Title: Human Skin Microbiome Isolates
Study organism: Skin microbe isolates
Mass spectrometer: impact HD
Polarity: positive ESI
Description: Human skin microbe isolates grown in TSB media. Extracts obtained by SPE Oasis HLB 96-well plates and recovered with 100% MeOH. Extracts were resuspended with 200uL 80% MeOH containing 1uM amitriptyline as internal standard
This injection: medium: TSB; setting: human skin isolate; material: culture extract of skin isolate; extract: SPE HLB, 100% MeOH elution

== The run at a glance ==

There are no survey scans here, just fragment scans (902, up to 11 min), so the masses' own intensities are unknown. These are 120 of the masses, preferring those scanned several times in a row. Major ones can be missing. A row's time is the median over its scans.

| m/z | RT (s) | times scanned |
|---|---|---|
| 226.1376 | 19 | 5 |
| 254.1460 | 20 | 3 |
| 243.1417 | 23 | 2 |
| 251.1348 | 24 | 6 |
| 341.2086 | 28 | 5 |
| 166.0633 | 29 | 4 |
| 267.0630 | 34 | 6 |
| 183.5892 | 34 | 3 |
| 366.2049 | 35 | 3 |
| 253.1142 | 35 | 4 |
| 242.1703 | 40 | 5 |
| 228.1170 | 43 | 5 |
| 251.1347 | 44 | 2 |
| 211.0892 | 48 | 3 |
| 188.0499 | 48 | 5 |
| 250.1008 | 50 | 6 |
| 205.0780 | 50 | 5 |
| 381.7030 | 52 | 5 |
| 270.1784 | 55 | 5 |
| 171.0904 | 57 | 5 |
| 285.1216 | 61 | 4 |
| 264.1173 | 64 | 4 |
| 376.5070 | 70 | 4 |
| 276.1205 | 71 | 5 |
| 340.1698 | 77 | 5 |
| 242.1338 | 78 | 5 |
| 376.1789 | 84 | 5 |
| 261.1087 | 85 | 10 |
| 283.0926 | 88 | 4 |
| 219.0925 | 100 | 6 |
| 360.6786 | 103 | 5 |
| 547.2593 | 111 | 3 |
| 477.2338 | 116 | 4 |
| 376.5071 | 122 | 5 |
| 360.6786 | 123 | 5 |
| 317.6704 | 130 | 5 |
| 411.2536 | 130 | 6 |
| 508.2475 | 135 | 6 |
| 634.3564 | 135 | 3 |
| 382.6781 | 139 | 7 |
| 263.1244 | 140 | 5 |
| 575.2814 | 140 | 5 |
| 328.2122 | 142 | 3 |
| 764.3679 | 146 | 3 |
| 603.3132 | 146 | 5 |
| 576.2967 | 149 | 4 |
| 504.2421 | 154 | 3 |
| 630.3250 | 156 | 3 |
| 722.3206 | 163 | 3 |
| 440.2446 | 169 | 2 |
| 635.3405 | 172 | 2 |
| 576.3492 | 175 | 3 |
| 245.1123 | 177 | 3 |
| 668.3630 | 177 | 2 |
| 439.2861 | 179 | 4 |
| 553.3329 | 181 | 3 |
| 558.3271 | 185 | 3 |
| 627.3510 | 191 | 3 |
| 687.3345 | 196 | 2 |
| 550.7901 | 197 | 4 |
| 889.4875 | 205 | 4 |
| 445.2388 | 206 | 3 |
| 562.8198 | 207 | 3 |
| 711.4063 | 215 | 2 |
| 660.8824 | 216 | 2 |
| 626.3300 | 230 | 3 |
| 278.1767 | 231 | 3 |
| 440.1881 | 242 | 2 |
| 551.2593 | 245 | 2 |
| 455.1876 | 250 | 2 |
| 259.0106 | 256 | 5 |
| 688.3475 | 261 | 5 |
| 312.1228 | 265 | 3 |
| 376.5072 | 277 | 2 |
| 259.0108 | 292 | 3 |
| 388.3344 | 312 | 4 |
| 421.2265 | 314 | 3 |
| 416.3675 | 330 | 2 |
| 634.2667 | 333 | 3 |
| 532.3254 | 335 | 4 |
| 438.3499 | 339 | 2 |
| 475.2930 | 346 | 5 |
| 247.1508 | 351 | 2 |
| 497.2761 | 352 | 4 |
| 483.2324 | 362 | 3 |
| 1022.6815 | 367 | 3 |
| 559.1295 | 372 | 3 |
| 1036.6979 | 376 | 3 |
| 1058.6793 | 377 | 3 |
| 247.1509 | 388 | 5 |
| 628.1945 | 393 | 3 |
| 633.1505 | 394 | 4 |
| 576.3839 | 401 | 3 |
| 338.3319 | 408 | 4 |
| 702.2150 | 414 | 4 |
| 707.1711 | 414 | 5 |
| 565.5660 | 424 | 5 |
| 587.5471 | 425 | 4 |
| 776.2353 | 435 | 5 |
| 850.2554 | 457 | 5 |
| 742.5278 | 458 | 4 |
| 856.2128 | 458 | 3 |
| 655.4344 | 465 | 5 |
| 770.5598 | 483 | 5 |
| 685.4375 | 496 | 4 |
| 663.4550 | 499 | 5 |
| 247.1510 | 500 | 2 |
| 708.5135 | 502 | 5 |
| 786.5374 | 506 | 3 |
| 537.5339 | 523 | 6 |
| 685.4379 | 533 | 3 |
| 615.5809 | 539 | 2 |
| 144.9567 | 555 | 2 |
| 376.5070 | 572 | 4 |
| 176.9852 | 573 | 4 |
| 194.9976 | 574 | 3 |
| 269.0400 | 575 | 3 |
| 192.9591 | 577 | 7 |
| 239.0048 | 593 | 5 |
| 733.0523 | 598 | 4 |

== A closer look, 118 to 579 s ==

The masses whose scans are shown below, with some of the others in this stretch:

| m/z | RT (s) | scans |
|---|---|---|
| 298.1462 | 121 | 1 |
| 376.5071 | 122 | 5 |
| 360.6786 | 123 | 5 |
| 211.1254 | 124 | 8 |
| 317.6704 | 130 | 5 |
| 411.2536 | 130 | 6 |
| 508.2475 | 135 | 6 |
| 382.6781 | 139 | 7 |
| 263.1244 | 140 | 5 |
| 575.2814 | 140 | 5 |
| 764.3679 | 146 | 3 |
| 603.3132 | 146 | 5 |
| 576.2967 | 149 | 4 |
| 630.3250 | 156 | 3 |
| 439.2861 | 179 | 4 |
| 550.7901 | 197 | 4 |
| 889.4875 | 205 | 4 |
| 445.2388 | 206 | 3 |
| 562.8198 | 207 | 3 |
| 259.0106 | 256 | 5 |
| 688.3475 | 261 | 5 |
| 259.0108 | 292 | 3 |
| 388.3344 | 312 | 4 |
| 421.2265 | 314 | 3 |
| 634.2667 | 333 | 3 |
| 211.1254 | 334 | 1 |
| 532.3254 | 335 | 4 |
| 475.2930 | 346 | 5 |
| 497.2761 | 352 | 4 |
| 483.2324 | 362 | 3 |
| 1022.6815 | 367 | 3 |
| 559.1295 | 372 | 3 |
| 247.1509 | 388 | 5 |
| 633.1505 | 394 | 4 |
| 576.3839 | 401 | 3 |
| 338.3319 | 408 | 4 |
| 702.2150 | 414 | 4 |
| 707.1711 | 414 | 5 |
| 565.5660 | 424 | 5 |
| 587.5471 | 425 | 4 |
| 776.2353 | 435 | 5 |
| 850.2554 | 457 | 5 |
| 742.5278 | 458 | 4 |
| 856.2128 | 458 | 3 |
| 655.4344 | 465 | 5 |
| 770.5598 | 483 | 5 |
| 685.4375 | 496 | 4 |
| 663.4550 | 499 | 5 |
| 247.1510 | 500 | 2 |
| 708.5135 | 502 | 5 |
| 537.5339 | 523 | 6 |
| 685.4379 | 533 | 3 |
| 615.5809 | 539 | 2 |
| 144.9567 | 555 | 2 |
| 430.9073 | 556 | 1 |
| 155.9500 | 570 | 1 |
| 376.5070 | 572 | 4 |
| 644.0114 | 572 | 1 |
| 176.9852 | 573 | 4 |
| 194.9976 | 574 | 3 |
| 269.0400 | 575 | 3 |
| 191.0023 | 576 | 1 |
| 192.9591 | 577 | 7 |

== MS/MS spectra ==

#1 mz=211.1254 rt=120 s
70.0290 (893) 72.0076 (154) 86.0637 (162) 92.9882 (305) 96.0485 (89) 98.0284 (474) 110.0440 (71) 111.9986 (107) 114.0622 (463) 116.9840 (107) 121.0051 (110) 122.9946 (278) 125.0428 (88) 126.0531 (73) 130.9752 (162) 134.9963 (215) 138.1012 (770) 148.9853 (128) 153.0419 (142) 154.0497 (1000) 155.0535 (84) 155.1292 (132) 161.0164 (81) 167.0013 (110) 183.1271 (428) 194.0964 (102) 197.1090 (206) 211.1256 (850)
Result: No formula scored well. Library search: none.

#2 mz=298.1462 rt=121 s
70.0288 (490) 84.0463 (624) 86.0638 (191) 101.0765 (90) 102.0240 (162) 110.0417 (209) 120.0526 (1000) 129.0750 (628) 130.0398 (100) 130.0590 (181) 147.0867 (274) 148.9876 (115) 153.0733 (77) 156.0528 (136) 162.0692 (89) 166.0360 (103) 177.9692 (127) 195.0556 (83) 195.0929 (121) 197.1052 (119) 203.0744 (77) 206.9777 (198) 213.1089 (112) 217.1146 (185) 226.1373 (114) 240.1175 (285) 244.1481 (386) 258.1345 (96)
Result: Small ions: 70.0288 C3H4NO+. No formula scored well. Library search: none.

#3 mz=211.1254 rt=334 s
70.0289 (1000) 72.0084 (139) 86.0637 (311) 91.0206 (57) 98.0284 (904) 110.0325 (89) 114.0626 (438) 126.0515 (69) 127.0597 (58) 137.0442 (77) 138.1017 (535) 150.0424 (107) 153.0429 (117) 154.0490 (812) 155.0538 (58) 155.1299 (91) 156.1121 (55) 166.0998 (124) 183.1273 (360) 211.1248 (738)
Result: No formula scored well. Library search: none.

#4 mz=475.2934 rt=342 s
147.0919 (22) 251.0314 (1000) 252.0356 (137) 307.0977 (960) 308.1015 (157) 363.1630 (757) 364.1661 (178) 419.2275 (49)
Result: Ion formula probably C26H35N8O+. Another ion of the same compound would help confirm this. Much of the strong signal is not assigned to this ion.

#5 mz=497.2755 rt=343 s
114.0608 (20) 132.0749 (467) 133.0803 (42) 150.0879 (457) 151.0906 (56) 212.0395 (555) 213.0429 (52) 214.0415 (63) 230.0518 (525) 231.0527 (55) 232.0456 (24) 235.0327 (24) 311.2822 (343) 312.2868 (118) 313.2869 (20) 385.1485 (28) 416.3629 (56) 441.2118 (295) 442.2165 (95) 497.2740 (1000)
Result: Ion formula probably C26H34N8NaO+. A better scan would help confirm this.

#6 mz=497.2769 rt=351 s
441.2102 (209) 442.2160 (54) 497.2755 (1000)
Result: Ion formula probably C27H37N4O5+. A better scan would help confirm this.

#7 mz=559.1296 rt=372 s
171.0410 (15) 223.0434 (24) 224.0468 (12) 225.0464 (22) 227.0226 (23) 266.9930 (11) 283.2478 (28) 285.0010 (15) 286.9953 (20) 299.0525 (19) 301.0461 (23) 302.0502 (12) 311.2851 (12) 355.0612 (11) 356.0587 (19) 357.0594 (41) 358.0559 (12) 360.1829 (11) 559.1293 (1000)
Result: Ion formula probably C26H25ClN6NaO3S+. A better scan would help confirm this.
Structure candidates for C26H25ClN6O3S [M+Na]+, most likely first: N#CCCN(C1CCCC1)S(=O)(=O)c1ccc(Nc2ncc3c(n2)-c2ccc(Cl)cc2NC(=O)C3)cc1: 8% | [C-]#[N+]CCN(C1CCCC1)S(=O)(=O)c1ccc(Nc2ncc3c(n2)-c2ccc(Cl)cc2NC(=O)C3)cc1: 3% | something else: 89%
Peak assignments: 299.0525 C20H11OS+ | 559.1293 C26H25ClN6NaO3S+ precursor

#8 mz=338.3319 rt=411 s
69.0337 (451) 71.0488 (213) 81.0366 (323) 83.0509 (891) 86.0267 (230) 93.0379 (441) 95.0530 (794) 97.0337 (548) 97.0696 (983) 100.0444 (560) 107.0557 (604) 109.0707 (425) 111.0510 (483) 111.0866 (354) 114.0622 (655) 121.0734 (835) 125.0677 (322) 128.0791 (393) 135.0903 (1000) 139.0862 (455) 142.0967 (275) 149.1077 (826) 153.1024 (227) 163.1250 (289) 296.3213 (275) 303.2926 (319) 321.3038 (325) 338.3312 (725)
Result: Precursor loses NH3 to 321.3038, C2H2O to 296.3213. Small ions: 71.0488 C4H7O+, 69.0337 C4H5O+. No formula scored well. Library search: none.

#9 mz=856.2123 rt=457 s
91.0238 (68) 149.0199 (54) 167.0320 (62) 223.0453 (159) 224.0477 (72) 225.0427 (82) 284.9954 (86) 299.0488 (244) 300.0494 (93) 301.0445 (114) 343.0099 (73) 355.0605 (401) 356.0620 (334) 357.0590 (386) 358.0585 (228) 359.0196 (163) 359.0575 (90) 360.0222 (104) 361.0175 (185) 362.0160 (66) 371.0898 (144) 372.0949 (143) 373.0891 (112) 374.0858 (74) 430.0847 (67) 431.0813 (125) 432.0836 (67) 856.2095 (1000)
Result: Ion formula probably C42H40NaO18+. What was isolated is the M+1 isotope of that ion.

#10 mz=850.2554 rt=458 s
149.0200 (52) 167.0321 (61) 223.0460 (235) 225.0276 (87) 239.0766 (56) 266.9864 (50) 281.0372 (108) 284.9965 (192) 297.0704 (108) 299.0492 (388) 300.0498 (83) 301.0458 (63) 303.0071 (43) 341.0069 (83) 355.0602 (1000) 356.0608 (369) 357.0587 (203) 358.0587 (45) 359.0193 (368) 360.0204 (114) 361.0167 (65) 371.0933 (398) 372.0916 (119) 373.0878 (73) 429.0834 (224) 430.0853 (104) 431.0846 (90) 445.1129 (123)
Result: Ion formula probably C42H44NO18+. Another ion of the same compound would help confirm this.
Peak assignments: 239.0766 C8H15O8+ | 281.0372 C8H11NO10+• | 284.9965 C6H7NO12+• | 372.0916 C15H18NO10+ | 429.0834 C24H15NO7+• | 445.1129 C22H21O10+

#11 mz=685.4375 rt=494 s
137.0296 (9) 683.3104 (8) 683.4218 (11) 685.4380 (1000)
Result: Composition C42H63NaO4P+; not identified further. Another ion of the same compound would help confirm this.

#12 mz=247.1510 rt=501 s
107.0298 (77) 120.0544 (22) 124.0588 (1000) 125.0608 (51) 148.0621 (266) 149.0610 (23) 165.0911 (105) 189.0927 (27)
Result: No formula scored well. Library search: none.

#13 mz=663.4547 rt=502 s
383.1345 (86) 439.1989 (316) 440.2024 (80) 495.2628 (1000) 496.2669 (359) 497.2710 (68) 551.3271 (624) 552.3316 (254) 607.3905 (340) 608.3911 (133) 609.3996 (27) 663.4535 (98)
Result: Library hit: Tris(2,4-di-tert-butylphenyl)phosphate; C42H63O4P; [M+H]+; CC(C)(C)c1ccc(OP(=O)(Oc2ccc(C(C)(C)C)cc2C(C)(C)C)Oc2ccc(C(C)(C)C)cc2C(C)(C)C)c(C(C)(C)C)c1.
Peak assignments: 551.3271 C34H48O4P+ loss of C8H16 | 607.3905 C38H56O4P+ loss of C4H8 | 663.4535 C42H64O4P+ precursor

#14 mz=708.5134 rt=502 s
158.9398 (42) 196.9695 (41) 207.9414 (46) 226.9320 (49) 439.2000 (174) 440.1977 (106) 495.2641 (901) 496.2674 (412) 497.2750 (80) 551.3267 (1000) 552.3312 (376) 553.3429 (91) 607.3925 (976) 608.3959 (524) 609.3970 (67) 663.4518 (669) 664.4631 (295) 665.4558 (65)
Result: Ranked ion formulas (unconfirmed): C44H71NO4P+, score 0.09. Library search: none.

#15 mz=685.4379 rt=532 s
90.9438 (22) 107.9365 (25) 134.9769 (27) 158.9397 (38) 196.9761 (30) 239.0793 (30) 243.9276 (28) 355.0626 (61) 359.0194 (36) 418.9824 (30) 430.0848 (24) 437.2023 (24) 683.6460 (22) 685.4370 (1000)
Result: Ion formula probably C42H63NaO4P+. Another ion of the same compound would help confirm this.

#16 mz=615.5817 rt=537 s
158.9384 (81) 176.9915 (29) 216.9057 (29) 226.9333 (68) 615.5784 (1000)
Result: Likely inorganic or metal-containing ion.

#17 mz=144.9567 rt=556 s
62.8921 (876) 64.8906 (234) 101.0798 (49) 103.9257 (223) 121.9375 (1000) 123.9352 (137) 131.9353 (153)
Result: Likely inorganic or metal-containing ion.

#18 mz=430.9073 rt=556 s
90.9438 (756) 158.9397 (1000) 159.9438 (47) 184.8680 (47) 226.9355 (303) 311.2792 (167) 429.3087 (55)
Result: Likely inorganic or metal-containing ion.

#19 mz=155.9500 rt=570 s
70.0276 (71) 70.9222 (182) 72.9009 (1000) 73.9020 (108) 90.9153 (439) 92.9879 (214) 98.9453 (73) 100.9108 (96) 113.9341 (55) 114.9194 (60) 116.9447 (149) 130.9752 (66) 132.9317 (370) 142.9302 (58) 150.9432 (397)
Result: Likely inorganic or metal-containing ion.

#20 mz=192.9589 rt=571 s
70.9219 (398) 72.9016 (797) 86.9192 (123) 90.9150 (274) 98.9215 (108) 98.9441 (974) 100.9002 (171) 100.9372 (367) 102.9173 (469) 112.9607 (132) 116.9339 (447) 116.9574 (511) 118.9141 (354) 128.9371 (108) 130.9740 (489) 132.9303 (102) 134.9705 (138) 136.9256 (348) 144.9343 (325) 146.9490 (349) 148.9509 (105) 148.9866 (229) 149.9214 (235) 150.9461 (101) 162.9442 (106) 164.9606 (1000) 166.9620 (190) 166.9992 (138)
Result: Likely inorganic or metal-containing ion.

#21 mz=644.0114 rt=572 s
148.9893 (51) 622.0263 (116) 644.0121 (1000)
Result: Likely inorganic or metal-containing ion. A better scan would help confirm this.

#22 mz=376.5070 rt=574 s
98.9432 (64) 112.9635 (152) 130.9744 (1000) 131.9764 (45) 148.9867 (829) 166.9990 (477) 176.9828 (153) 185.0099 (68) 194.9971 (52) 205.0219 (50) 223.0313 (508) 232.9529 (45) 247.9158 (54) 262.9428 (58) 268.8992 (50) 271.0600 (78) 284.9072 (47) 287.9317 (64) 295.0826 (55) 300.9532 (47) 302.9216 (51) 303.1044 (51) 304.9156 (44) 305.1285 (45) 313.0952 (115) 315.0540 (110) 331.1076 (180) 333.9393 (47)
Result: Likely inorganic or metal-containing ion. A better scan would help confirm this.

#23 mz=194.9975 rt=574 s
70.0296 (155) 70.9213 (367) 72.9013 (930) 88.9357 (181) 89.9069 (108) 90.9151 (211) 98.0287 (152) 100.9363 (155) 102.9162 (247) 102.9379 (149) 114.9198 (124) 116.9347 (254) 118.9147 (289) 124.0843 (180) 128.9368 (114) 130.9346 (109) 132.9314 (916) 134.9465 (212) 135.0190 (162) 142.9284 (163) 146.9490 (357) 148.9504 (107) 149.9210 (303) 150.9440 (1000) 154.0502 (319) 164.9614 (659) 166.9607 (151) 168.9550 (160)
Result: Likely inorganic or metal-containing ion.

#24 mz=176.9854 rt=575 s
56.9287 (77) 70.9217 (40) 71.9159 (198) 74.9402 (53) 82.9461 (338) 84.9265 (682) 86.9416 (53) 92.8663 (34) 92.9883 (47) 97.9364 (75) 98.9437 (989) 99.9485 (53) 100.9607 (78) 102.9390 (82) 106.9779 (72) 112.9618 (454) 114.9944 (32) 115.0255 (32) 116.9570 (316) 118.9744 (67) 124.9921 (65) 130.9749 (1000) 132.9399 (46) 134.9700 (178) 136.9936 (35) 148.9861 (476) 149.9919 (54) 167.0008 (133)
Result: Likely inorganic or metal-containing ion.

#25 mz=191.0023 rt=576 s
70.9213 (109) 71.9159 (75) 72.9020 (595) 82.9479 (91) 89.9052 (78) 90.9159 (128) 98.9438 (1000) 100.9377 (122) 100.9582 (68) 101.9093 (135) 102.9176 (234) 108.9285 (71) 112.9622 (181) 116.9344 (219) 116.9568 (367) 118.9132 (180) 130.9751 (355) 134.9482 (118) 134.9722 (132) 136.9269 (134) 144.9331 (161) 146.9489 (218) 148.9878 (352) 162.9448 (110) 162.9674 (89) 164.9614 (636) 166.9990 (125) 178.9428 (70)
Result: Likely inorganic or metal-containing ion.

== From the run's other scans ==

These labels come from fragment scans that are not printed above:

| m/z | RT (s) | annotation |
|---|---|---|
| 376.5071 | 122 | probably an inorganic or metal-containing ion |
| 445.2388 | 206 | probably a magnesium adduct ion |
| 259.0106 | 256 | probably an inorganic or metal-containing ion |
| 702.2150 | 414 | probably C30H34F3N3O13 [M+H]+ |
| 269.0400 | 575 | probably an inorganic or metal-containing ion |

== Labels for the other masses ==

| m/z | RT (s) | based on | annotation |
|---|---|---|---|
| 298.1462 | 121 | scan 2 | no label |
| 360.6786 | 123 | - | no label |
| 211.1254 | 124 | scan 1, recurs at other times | no label (perhaps background, or a peak's tail) |
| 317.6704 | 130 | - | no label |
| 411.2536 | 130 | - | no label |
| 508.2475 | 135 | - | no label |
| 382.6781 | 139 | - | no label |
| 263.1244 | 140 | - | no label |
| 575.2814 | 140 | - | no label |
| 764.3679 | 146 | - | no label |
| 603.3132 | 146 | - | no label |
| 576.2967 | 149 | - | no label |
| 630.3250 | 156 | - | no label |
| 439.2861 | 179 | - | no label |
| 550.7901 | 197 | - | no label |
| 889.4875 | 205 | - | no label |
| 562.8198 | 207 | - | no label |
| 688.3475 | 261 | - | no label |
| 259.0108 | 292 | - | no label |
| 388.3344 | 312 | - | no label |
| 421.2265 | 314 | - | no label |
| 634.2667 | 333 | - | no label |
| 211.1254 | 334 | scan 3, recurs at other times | no label (perhaps background, or a peak's tail) |
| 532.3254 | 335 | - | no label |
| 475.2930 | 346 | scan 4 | tentatively C26H35N8O+ (the spectrum may be mixed) |
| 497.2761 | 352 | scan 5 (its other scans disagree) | tentatively C26H34N8NaO+ |
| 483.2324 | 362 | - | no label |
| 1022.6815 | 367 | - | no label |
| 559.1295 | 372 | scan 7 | tentatively C26H25ClN6NaO3S+ |
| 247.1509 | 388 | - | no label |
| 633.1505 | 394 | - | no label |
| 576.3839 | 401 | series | probably a PEG-type polymer or detergent, one of a series with steps of C2H4O |
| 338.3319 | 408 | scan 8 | no label |
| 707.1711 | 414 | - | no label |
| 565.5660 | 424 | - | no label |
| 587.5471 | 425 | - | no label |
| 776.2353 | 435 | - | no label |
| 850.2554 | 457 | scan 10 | tentatively C42H44NO18+ |
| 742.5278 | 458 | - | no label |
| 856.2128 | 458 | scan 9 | perhaps an isotope peak of C42H40NaO18+ |
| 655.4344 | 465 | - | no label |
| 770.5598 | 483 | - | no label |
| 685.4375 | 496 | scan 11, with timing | probably [M+Na]+ of the molecule that gives 663.4550 (putatively Tris(2,4-di-tert-butylphenyl)phosphate), usually a lab contaminant |
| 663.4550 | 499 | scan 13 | putatively Tris(2,4-di-tert-butylphenyl)phosphate, C42H63O4P [M+H]+, usually a lab contaminant |
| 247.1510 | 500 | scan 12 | no label |
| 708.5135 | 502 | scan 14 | no label |
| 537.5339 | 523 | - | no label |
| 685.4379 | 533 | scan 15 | tentatively C42H63NaO4P+ |
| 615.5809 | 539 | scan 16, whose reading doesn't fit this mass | no label |
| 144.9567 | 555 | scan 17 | probably an inorganic or metal-containing ion |
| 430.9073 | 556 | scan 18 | probably an inorganic or metal-containing ion |
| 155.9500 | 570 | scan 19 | probably an inorganic or metal-containing ion |
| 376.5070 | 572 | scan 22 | probably an inorganic or metal-containing ion |
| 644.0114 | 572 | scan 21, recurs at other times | probably an inorganic or metal-containing ion (perhaps background, or a peak's tail) |
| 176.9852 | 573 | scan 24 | probably an inorganic or metal-containing ion |
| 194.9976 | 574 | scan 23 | probably an inorganic or metal-containing ion |
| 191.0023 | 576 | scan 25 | probably an inorganic or metal-containing ion |
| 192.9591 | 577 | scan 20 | probably an inorganic or metal-containing ion |

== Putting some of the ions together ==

- At 499 s, 2 masses probably come from one molecule, putatively Tris(2,4-di-tert-butylphenyl)phosphate (C42H63O4P), usually a lab contaminant: 663.4550 [M+H]+ and 685.4375 [M+Na]+.